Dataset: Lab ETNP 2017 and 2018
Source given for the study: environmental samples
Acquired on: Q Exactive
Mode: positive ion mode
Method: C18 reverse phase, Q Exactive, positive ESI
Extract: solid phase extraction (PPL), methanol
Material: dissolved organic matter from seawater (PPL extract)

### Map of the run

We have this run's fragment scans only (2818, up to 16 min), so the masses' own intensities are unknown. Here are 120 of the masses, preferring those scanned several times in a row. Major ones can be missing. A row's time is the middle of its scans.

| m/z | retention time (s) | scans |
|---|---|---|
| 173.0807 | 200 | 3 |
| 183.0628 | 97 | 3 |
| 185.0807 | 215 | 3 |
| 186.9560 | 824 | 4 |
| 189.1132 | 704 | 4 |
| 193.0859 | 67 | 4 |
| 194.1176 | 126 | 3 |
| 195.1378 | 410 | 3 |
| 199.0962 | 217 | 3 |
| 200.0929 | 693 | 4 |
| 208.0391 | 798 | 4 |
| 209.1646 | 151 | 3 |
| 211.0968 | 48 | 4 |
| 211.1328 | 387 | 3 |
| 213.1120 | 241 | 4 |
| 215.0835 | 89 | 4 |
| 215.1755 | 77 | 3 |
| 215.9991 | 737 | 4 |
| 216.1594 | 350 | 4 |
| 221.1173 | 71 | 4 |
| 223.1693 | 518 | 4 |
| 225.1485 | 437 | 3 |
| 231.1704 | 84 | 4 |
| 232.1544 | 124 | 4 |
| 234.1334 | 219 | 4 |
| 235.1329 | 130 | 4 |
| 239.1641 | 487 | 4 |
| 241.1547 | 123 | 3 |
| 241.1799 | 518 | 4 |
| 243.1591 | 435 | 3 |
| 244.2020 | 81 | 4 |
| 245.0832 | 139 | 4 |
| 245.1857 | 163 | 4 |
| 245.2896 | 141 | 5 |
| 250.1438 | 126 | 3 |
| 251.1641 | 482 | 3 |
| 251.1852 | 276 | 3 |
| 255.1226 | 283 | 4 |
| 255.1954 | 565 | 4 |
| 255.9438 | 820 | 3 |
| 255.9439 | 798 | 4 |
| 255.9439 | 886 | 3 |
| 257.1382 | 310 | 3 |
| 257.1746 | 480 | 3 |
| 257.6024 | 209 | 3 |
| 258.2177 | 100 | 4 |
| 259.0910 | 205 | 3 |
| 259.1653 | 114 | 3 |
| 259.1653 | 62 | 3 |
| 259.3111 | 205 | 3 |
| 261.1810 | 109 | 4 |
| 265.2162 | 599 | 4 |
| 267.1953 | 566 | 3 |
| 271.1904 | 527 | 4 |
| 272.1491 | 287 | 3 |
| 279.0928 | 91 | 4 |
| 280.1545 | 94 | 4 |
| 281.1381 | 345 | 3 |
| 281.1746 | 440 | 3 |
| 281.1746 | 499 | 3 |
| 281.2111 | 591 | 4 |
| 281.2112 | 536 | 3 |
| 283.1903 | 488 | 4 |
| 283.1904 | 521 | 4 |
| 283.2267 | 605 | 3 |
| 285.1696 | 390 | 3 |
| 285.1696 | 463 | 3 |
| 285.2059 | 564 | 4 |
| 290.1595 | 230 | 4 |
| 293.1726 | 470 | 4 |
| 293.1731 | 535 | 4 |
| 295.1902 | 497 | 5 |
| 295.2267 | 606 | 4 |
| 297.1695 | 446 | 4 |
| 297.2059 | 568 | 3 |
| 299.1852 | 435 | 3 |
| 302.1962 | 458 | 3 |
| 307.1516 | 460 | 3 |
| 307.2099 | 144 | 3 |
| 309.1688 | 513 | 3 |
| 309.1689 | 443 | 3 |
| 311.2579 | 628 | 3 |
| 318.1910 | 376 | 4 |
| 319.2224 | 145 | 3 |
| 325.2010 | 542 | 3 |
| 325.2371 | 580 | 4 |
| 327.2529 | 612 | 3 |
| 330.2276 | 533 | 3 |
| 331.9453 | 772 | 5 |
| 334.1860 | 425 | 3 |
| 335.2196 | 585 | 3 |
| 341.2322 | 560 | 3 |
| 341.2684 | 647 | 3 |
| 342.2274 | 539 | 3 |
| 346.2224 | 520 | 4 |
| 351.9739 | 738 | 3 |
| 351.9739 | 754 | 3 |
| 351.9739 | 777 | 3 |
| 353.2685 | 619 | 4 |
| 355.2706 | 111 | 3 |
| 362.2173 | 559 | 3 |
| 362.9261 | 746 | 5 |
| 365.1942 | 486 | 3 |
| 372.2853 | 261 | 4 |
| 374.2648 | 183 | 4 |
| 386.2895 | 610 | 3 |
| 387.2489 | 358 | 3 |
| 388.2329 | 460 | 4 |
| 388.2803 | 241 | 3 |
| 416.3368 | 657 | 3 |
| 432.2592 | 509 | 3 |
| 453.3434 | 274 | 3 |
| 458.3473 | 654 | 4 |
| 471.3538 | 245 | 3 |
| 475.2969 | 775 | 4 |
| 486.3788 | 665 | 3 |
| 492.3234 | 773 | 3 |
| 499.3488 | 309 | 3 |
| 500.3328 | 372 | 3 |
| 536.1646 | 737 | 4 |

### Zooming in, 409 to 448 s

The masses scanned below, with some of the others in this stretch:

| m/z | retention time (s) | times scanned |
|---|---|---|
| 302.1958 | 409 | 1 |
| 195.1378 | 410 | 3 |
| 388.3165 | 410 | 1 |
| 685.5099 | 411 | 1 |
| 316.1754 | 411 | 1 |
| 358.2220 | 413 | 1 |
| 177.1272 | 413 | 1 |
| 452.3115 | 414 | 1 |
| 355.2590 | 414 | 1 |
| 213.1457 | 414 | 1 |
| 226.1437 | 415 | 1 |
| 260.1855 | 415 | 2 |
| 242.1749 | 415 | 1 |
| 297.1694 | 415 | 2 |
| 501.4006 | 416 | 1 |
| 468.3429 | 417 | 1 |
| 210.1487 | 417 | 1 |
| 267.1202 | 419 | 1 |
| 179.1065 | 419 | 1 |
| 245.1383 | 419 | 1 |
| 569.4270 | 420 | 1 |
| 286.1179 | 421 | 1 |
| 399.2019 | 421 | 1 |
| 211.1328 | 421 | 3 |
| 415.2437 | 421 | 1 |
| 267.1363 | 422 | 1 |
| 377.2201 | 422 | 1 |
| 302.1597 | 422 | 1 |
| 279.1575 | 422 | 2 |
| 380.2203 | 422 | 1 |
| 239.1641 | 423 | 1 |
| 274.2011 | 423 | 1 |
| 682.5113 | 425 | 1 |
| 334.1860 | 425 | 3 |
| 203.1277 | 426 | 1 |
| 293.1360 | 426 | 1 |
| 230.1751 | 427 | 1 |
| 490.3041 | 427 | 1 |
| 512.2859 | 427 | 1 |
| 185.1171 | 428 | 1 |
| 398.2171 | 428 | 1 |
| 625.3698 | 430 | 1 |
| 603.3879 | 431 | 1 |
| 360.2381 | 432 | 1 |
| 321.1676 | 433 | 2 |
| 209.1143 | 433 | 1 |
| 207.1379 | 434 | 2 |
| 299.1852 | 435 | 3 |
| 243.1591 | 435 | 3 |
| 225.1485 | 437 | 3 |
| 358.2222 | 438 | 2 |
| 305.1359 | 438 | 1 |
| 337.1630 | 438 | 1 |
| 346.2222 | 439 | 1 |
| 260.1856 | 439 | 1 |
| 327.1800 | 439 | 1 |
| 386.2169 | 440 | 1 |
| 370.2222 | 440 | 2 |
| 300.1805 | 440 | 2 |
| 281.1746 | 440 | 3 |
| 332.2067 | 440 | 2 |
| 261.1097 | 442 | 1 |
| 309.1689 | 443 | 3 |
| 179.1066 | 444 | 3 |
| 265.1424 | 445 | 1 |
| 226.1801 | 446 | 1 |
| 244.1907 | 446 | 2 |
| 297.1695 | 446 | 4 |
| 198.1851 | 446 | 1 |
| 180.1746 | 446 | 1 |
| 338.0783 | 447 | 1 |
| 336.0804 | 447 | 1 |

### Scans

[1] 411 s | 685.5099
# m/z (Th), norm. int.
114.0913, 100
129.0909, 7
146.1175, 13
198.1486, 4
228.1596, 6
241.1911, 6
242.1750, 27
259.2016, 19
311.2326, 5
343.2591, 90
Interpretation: Ion C36H69N4O8+, likely [2M+H]+ of C18H34N2O4; structure open. This ion alone may not settle the call. (p = 0.77).
Annotated peaks:
m/z 114.0913 C6H12NO+
m/z 129.0909 C7H13O2+
m/z 146.1175 C7H16NO2+
m/z 198.1486 C11H20NO2+
m/z 228.1596 C12H22NO3+
m/z 241.1911 C13H25N2O2+
m/z 242.1750 C13H24NO3+
m/z 259.2016 C13H27N2O3+
m/z 311.2326 C17H31N2O3+
m/z 343.2591 C18H35N2O4+

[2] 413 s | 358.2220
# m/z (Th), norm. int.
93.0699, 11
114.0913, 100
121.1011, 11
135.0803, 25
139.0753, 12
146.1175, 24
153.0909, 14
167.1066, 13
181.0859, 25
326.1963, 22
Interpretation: Tentative composition C18H32NO6+. (p = 0.63).
Annotated peaks:
m/z 93.0699 C7H9+
m/z 114.0913 C6H12NO+
m/z 135.0803 C9H11O+
m/z 139.0753 C8H11O2+
m/z 146.1175 C7H16NO2+
m/z 153.0909 C9H13O2+
m/z 167.1066 C10H15O2+
m/z 181.0859 C10H13O3+
m/z 326.1963 C17H28NO5+ loss of CH4O

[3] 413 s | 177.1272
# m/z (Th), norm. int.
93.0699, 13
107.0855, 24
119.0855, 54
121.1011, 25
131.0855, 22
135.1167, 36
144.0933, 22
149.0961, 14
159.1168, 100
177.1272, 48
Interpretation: Composition C12H17O+; not identified further. (p = 1.00).
Annotated peaks:
m/z 93.0699 C7H9+ loss of C5H8O
m/z 107.0855 C8H11+ loss of C4H6O
m/z 119.0855 C9H11+ loss of C3H6O
m/z 131.0855 C10H11+ loss of C2H6O
m/z 135.1167 C10H15+ loss of C2H2O
m/z 144.0933 C11H12+•
m/z 149.0961 C10H13O+ loss of C2H4
m/z 159.1168 C12H15+ loss of H2O
m/z 177.1272 C12H17O+ (precursor)

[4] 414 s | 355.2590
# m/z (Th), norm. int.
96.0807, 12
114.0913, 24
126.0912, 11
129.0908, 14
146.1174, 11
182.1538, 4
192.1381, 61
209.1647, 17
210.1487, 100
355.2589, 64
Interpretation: Composition C19H35N2O4+; not identified further. (p = 0.99).
Annotated peaks:
m/z 96.0807 C6H10N+
m/z 114.0913 C6H12NO+
m/z 126.0912 C7H12NO+
m/z 129.0908 C7H13O2+
m/z 146.1174 C7H16NO2+
m/z 192.1381 C12H18NO+
m/z 209.1647 C12H21N2O+
m/z 210.1487 C12H20NO2+
m/z 355.2589 C19H35N2O4+ (precursor)

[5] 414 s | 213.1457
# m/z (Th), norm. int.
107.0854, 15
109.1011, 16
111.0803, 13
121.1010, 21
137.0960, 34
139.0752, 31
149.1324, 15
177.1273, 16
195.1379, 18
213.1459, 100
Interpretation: Tentative composition C10H22NaO3+. This ion alone may not settle the call.

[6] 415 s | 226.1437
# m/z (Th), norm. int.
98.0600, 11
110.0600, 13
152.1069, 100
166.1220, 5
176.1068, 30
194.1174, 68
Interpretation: Ion C12H20NO3+, likely [M+H]+ of C12H19NO3; structure open. (p = 0.88).
Annotated peaks:
m/z 98.0600 C5H8NO+
m/z 110.0600 C6H8NO+
m/z 152.1069 C9H14NO+ loss of C3H6O2
m/z 166.1220 C10H16NO+ loss of C2H4O2
m/z 176.1068 C11H14NO+
m/z 194.1174 C11H16NO2+ loss of CH4O

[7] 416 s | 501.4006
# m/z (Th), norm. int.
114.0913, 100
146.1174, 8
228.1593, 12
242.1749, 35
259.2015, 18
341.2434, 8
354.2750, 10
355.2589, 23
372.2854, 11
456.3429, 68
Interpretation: Mass differences fit C2H7N to 456.3429. Candidate ion formulas, none certain: C26H53N4O5+ 0.52. Assuming C26H53N4O5+: assigned ions: 456.3429 C24H46N3O5+, 372.2854 C19H38N3O4+, 355.2589 C19H35N2O4+, 354.2750 C19H36N3O3+, 341.2434 C18H33N2O4+, 259.2015 C13H27N2O3+, 242.1749 C13H24NO3+, 228.1593 C12H22NO3+, 146.1174 C7H16NO2+, 114.0913 C6H12NO+.

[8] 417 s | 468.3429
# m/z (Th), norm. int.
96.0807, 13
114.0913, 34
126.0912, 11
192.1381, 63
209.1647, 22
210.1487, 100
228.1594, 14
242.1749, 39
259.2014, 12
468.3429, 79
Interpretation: Tentative composition C25H46N3O5+. (p = 0.89).
Annotated peaks:
m/z 96.0807 C6H10N+
m/z 114.0913 C6H12NO+
m/z 126.0912 C7H12NO+
m/z 192.1381 C12H18NO+
m/z 209.1647 C12H21N2O+
m/z 210.1487 C12H20NO2+
m/z 228.1594 C12H22NO3+
m/z 242.1749 C13H24NO3+
m/z 259.2014 C13H27N2O3+
m/z 468.3429 C25H46N3O5+ (precursor)

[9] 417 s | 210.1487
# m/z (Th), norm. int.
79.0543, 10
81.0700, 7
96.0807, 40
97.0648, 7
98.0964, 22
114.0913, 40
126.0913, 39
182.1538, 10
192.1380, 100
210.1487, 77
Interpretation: Composition C12H20NO2+; not identified further. (p = 1.00).
Annotated peaks:
m/z 79.0543 C6H7+
m/z 81.0700 C6H9+
m/z 96.0807 C6H10N+
m/z 97.0648 C6H9O+
m/z 98.0964 C6H12N+
m/z 114.0913 C6H12NO+ loss of C6H8O
m/z 126.0913 C7H12NO+ loss of C5H8O
m/z 182.1538 C11H20NO+ loss of CO
m/z 192.1380 C12H18NO+ loss of H2O
m/z 210.1487 C12H20NO2+ (precursor)

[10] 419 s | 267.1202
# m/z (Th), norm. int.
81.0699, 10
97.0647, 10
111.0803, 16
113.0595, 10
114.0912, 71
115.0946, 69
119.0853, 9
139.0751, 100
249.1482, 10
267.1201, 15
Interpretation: Tentative composition C12H20NaO5+. This ion alone may not settle the call.

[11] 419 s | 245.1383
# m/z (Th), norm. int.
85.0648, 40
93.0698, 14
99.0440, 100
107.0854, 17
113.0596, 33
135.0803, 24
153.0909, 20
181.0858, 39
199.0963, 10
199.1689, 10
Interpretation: Tentative composition C12H21O5+. (p = 0.81).
Annotated peaks:
m/z 85.0648 C5H9O+
m/z 93.0698 C7H9+
m/z 99.0440 C5H7O2+
m/z 107.0854 C8H11+
m/z 113.0596 C6H9O2+
m/z 135.0803 C9H11O+
m/z 153.0909 C9H13O2+ loss of C3H8O3
m/z 181.0858 C10H13O3+
m/z 199.0963 C10H15O4+ loss of C2H6O

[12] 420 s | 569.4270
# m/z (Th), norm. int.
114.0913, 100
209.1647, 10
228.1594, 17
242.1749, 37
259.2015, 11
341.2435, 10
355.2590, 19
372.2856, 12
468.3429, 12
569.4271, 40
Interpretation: Ion C30H57N4O6+, likely [M+H]+ of C30H56N4O6; structure open. (p = 0.99).
Annotated peaks:
m/z 114.0913 C6H12NO+
m/z 209.1647 C12H21N2O+
m/z 228.1594 C12H22NO3+
m/z 242.1749 C13H24NO3+
m/z 259.2015 C13H27N2O3+
m/z 341.2435 C18H33N2O4+
m/z 355.2590 C19H35N2O4+
m/z 372.2856 C19H38N3O4+
m/z 468.3429 C25H46N3O5+
m/z 569.4271 C30H57N4O6+ (precursor)
Chance of each structure for C30H56N4O6 [M+H]+:
CCCCC(=O)NCCCCCC(=O)NCCCCCC(=O)NCCCCCC(=O)NCCCCCC(=O)OC (in silico) (0.14)
none of these (0.86)

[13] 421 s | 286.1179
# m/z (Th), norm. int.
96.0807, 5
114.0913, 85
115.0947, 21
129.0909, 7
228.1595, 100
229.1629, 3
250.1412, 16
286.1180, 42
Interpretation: Mass differences fit HCl to 250.1412. Small ions: 129.0909 C7H13O2+, 114.0913 C6H12NO+.

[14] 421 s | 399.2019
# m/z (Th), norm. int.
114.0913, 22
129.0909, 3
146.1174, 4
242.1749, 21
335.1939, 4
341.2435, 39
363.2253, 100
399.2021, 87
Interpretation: Tentative composition C18H33ClN2NaO4+. (p = 0.67).
Annotated peaks:
m/z 114.0913 C6H12NO+
m/z 146.1174 C7H16NO2+
m/z 242.1749 C13H24NO3+
m/z 341.2435 C18H33N2O4+ loss of ClNa
m/z 363.2253 C18H32N2NaO4+ loss of HCl
m/z 399.2021 C18H33ClN2NaO4+ (precursor)

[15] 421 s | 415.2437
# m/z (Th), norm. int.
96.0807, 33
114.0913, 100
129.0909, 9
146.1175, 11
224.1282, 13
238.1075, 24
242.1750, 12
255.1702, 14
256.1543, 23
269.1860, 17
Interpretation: Ion C20H35N2O7+, likely [M+H]+ of C20H34N2O7; structure open. (p = 0.96).
Annotated peaks:
m/z 96.0807 C6H10N+
m/z 114.0913 C6H12NO+
m/z 129.0909 C7H13O2+
m/z 146.1175 C7H16NO2+
m/z 224.1282 C12H18NO3+
m/z 238.1075 C12H16NO4+
m/z 242.1750 C13H24NO3+
m/z 255.1702 C13H23N2O3+
m/z 256.1543 C13H22NO4+
m/z 269.1860 C14H25N2O3+

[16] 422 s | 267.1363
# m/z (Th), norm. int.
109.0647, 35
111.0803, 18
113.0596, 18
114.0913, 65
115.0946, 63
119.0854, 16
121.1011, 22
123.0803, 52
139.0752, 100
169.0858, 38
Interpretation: Small ions: 139.0752 C8H11O2+, 119.0854 C9H11+, 114.0913 C6H12NO+, 113.0596 C6H9O2+, 111.0803 C7H11O+, 109.0647 C7H9O+.

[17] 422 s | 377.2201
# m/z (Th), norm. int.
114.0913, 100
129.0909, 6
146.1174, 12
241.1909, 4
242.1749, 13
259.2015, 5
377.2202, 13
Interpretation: Small ions: 146.1174 C7H16NO2+, 129.0909 C7H13O2+, 114.0913 C6H12NO+. Candidate ion formulas, none certain: C17H34N2O5P+ 0.10.

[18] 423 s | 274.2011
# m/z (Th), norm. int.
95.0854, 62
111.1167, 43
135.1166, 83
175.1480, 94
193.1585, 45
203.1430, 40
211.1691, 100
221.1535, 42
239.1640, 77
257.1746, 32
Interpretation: Composition C14H28NO4+; not identified further. (p = 1.00).
Annotated peaks:
m/z 95.0854 C7H11+
m/z 111.1167 C8H15+
m/z 135.1166 C10H15+
m/z 175.1480 C13H19+
m/z 193.1585 C13H21O+
m/z 203.1430 C14H19O+
m/z 211.1691 C13H23O2+ loss of CH5NO2
m/z 221.1535 C14H21O2+ loss of 2 H2O + NH3
m/z 239.1640 C14H23O3+ loss of H2O + NH3
m/z 257.1746 C14H25O4+ loss of NH3

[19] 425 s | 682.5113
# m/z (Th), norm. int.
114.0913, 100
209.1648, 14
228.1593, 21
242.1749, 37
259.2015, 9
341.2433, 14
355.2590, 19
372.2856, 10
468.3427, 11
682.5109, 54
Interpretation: Ion C36H68N5O7+, likely [M+H]+ of C36H67N5O7; structure open. (p = 0.95).
Annotated peaks:
m/z 114.0913 C6H12NO+
m/z 209.1648 C12H21N2O+
m/z 228.1593 C12H22NO3+
m/z 242.1749 C13H24NO3+
m/z 259.2015 C13H27N2O3+
m/z 341.2433 C18H33N2O4+
m/z 355.2590 C19H35N2O4+
m/z 372.2856 C19H38N3O4+
m/z 468.3427 C25H46N3O5+
m/z 682.5109 C36H68N5O7+ (precursor)

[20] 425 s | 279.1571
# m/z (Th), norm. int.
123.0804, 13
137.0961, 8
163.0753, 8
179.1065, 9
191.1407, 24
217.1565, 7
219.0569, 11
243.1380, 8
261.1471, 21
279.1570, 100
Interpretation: Ion C14H24NaO4+, likely [M+Na]+ of C14H24O4; structure open. This ion alone may not settle the call. (p = 0.72).
Annotated peaks:
m/z 179.1065 C11H15O2+
m/z 191.1407 C11H20NaO+ loss of C3H4O3
m/z 217.1565 C13H22NaO+ loss of CH2O3
m/z 279.1570 C14H24NaO4+ (precursor)

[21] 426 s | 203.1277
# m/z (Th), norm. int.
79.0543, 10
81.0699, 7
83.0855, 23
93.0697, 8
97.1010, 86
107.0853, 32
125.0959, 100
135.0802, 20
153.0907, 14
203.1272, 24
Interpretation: Tentatively COC(=O)CCCCCCCC(=O)O or a related isomer (C10H18O4, [M+H]+). (p = 0.52).
Annotated peaks:
m/z 79.0543 C6H7+
m/z 81.0699 C6H9+
m/z 83.0855 C6H11+
m/z 93.0697 C7H9+
m/z 97.1010 C7H13+
m/z 107.0853 C8H11+
m/z 125.0959 C8H13O+ loss of C2H6O3
m/z 135.0802 C9H11O+
m/z 153.0907 C9H13O2+
m/z 203.1272 C10H19O4+ (precursor)
Chance of each structure for C10H18O4 [M+H]+:
COC(=O)CCCCCCCC(=O)O (0.39)
Sebacic acid, O=C(O)CCCCCCCCC(=O)O (0.09)
none of these (0.52)

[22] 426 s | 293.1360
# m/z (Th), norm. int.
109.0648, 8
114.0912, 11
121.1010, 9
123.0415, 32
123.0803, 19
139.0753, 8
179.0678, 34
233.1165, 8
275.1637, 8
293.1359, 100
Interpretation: Tentative composition C14H22NaO5+. (p = 0.64).
Annotated peaks:
m/z 109.0648 C7H9O+
m/z 123.0415 C5H8NaO2+
m/z 139.0753 C8H11O2+
m/z 179.0678 C8H12NaO3+
m/z 233.1165 C14H17O3+
m/z 293.1359 C14H22NaO5+ (precursor)

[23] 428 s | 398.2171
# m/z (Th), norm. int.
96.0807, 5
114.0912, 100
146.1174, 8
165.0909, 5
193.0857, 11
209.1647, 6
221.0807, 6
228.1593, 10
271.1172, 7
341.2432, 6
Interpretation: Ion C20H32NO7+, likely [M+H]+ of C20H31NO7; structure open. (p = 0.85).
Annotated peaks:
m/z 96.0807 C6H10N+
m/z 114.0912 C6H12NO+
m/z 146.1174 C7H16NO2+
m/z 165.0909 C10H13O2+
m/z 193.0857 C11H13O3+
m/z 221.0807 C12H13O4+
m/z 228.1593 C12H22NO3+
m/z 271.1172 C13H19O6+

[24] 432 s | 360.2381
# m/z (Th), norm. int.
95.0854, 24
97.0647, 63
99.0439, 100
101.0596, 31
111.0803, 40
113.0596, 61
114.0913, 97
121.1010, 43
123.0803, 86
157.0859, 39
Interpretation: Composition C18H34NO6+; not identified further. (p = 0.93).
Annotated peaks:
m/z 95.0854 C7H11+
m/z 97.0647 C6H9O+
m/z 99.0439 C5H7O2+
m/z 101.0596 C5H9O2+
m/z 111.0803 C7H11O+
m/z 113.0596 C6H9O2+
m/z 157.0859 C8H13O3+

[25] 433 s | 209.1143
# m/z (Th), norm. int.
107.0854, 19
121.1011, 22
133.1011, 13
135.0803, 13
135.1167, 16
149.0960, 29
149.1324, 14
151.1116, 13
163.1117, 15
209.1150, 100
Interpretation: Ion C10H18NaO3+, likely [M+Na]+ of C10H18O3; structure open. (p = 0.73).
Annotated peaks:
m/z 107.0854 C8H11+
m/z 133.1011 C10H13+
m/z 135.0803 C9H11O+
m/z 135.1167 C10H15+
m/z 149.0960 C10H13O+
m/z 151.1116 C10H15O+
m/z 209.1150 C10H18NaO3+ (precursor)

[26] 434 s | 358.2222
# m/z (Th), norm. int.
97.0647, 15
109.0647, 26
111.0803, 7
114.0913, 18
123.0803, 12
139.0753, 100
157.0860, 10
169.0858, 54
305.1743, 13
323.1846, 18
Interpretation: Composition C18H32NO6+; not identified further. (p = 1.00).
Annotated peaks:
m/z 97.0647 C6H9O+
m/z 109.0647 C7H9O+
m/z 111.0803 C7H11O+
m/z 139.0753 C8H11O2+
m/z 157.0860 C8H13O3+
m/z 169.0858 C9H13O3+
m/z 305.1743 C18H25O4+ loss of 2 H2O + NH3
m/z 323.1846 C18H27O5+ loss of H2O + NH3

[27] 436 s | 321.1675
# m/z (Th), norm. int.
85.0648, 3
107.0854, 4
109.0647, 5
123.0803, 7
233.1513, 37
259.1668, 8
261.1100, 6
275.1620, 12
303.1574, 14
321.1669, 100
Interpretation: Ion C16H26NaO5+, likely [M+Na]+ of C16H26O5; structure open. (p = 0.94).
Annotated peaks:
m/z 85.0648 C5H9O+
m/z 107.0854 C8H11+
m/z 109.0647 C7H9O+
m/z 233.1513 C13H22NaO2+ loss of C3H4O3
m/z 259.1668 C15H24NaO2+ loss of CH2O3
m/z 261.1100 C13H18NaO4+ loss of C3H8O
m/z 275.1620 C15H24NaO3+ loss of CH2O2
m/z 303.1574 C16H24NaO4+ loss of H2O
m/z 321.1669 C16H26NaO5+ (precursor)
Chance of each structure for C16H26O5 [M+Na]+:
CC1CCC2(C)C(C)C(O)OC3OC4(C)CCC1C32OO4 (0.13)
CC1CCC2C(C)C(O)OC3OC4(C)CCC1C32COO4 (0.07)
CC1CCC2C(C)C(O)OC3OC4(C)CCCC1C32OO4 (0.03)
none of these (0.77)

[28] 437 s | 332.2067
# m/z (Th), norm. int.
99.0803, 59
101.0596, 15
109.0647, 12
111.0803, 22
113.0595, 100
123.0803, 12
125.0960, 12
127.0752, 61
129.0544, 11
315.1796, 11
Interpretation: Ion C16H30NO6+, likely [M+NH4]+ of C16H26O6; structure open. (p = 0.96).
Annotated peaks:
m/z 99.0803 C6H11O+
m/z 101.0596 C5H9O2+
m/z 109.0647 C7H9O+
m/z 111.0803 C7H11O+
m/z 113.0595 C6H9O2+
m/z 125.0960 C8H13O+
m/z 127.0752 C7H11O2+
m/z 129.0544 C6H9O3+
m/z 315.1796 C16H27O6+ loss of NH3

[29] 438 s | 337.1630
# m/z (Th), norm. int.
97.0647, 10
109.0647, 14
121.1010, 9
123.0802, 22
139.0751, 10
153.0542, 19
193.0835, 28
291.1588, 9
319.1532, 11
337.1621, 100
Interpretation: Elutes with scan 28, and the two masses fit one molecule, C16H26O6, as [M+NH4]+ there and [M+Na]+ here. Going by this scan only: Mass differences fit H2O to 319.1532, CH2O2 to 291.1588. Small ions: 153.0542 C8H9O3+, 109.0647 C7H9O+, 97.0647 C6H9O+.

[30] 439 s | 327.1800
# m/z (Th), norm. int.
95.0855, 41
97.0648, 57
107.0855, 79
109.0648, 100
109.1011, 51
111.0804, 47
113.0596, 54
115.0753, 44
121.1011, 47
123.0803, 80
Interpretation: Composition C17H27O6+; not identified further. This scan alone may not settle the call. (p = 0.97).
Annotated peaks:
m/z 95.0855 C7H11+
m/z 97.0648 C6H9O+
m/z 107.0855 C8H11+
m/z 109.0648 C7H9O+
m/z 109.1011 C8H13+
m/z 111.0804 C7H11O+
m/z 113.0596 C6H9O2+
m/z 115.0753 C6H11O2+

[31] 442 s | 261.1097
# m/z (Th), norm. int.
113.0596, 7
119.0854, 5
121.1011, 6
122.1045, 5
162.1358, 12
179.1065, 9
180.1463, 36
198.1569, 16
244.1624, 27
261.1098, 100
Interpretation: Ion C13H18NaO4+, likely [M+Na]+ of C13H18O4; structure open.

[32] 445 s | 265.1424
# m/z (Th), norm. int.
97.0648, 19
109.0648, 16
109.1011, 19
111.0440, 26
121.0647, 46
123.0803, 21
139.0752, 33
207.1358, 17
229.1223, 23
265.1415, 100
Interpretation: Mass differences fit 2 H2O to 229.1223. Small ions: 139.0752 C8H11O2+, 121.0647 C8H9O+, 111.0440 C6H7O2+, 109.1011 C8H13+, 109.0648 C7H9O+, 97.0648 C6H9O+.

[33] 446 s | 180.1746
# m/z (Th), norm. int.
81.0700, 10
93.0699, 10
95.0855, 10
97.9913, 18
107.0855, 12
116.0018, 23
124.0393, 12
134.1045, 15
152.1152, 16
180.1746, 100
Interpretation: Composition C12H22N+; not identified further. May be an in-source fragment.

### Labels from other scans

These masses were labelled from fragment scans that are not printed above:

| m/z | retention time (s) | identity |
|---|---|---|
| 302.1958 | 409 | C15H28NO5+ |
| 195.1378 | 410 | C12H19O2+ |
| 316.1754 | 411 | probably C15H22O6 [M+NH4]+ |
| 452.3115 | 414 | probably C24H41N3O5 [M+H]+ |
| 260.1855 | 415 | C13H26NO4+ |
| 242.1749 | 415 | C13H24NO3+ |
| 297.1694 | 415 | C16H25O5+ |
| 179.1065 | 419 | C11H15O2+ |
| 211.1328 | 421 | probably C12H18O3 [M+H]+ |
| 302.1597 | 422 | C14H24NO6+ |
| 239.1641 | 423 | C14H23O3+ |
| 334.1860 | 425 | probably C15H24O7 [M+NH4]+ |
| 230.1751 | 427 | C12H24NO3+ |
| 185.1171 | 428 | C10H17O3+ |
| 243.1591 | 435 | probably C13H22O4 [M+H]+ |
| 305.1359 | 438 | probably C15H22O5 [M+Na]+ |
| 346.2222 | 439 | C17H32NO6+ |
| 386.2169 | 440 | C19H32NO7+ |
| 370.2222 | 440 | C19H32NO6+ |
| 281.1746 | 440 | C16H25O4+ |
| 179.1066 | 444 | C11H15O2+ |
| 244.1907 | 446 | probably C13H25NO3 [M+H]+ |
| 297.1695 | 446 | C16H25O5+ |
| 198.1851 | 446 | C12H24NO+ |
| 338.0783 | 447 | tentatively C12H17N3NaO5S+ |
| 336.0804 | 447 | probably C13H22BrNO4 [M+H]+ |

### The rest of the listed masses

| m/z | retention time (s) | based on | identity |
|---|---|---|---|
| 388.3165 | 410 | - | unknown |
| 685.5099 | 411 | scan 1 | probably C18H34N2O4 [2M+H]+ |
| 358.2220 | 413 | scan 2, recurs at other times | tentatively C18H32NO6+ (perhaps background, or a peak's tail) |
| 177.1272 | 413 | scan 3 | C12H17O+ |
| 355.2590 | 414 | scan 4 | C19H35N2O4+ |
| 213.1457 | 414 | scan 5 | tentatively C10H22NaO3+ |
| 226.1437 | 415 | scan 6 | probably C12H19NO3 [M+H]+ |
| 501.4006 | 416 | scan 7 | unknown |
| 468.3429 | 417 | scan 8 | tentatively C25H46N3O5+ |
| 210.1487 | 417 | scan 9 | C12H20NO2+ |
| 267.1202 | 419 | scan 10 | tentatively C12H20NaO5+ |
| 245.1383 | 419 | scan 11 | tentatively C12H21O5+ |
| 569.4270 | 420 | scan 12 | probably C30H56N4O6 [M+H]+ |
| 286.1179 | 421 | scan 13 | unknown |
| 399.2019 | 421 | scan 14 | tentatively C18H33ClN2NaO4+ |
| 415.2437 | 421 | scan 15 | probably C20H34N2O7 [M+H]+ |
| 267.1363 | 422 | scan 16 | unknown |
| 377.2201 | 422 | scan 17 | unknown |
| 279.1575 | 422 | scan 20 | probably C14H24O4 [M+Na]+ |
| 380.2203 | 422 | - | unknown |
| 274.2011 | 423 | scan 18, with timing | probably [M+NH4]+ of the molecule that gives 279.1575 (C14H24O4) |
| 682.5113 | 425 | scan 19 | probably C36H67N5O7 [M+H]+ |
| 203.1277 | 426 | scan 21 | tentatively COC(=O)CCCCCCCC(=O)O or an isomer, C10H18O4 [M+H]+ |
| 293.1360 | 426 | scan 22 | tentatively C14H22NaO5+ |
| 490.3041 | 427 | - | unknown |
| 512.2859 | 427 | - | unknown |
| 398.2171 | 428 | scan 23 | probably C20H31NO7 [M+H]+ |
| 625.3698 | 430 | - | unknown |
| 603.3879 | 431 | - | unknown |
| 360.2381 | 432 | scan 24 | C18H34NO6+ |
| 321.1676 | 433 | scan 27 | probably C16H26O5 [M+Na]+ |
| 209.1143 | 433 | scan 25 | probably C10H18O3 [M+Na]+ |
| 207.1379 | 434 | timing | probably [M+H-2H2O]+ of the molecule that gives 243.1591 (C13H22O4) |
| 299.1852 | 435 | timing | probably [M+H]+ of the molecule that gives 321.1676 (C16H26O5) |
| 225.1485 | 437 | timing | probably [M+H-H2O]+ of the molecule that gives 243.1591 (C13H22O4) |
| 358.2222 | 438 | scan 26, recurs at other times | C18H32NO6+ (perhaps background, or a peak's tail) |
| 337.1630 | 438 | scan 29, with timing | probably [M+Na]+ of the molecule that gives 332.2067 (C16H26O6) |
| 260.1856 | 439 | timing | probably [M+NH4]+ of the molecule that gives 243.1591 (C13H22O4) |
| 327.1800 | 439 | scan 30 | probably C17H27O6+ |
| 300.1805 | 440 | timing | probably [M+NH4]+ of the molecule that gives 305.1359 (C15H22O5) |
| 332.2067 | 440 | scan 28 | probably C16H26O6 [M+NH4]+ |
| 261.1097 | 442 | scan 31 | probably C13H18O4 [M+Na]+ |
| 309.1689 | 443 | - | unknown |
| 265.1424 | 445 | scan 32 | unknown |
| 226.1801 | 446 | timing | probably [M+H-H2O]+ of the molecule that gives 244.1907 (C13H25NO3) |
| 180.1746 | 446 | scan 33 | probably C12H22N+ |

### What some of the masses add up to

- At 422 s, 2 masses probably come from one molecule, C14H24O4: 279.1575 [M+Na]+ and 274.2011 [M+NH4]+.
- At 433 s, 2 masses probably come from one molecule, C16H26O5: 321.1676 [M+Na]+ and 299.1852 [M+H]+.
- At 435 s, 4 masses probably come from one molecule, C13H22O4: 243.1591 [M+H]+, 260.1856 [M+NH4]+, 225.1485 [M+H-H2O]+ and 207.1379 [M+H-2H2O]+.
- At 438 s, 2 masses probably come from one molecule, C15H22O5: 305.1359 [M+Na]+ and 300.1805 [M+NH4]+.
- At 440 s, 2 masses probably come from one molecule, C16H26O6: 332.2067 [M+NH4]+ and 337.1630 [M+Na]+.
- At 446 s, 2 masses probably come from one molecule, C13H25NO3: 244.1907 [M+H]+ and 226.1801 [M+H-H2O]+.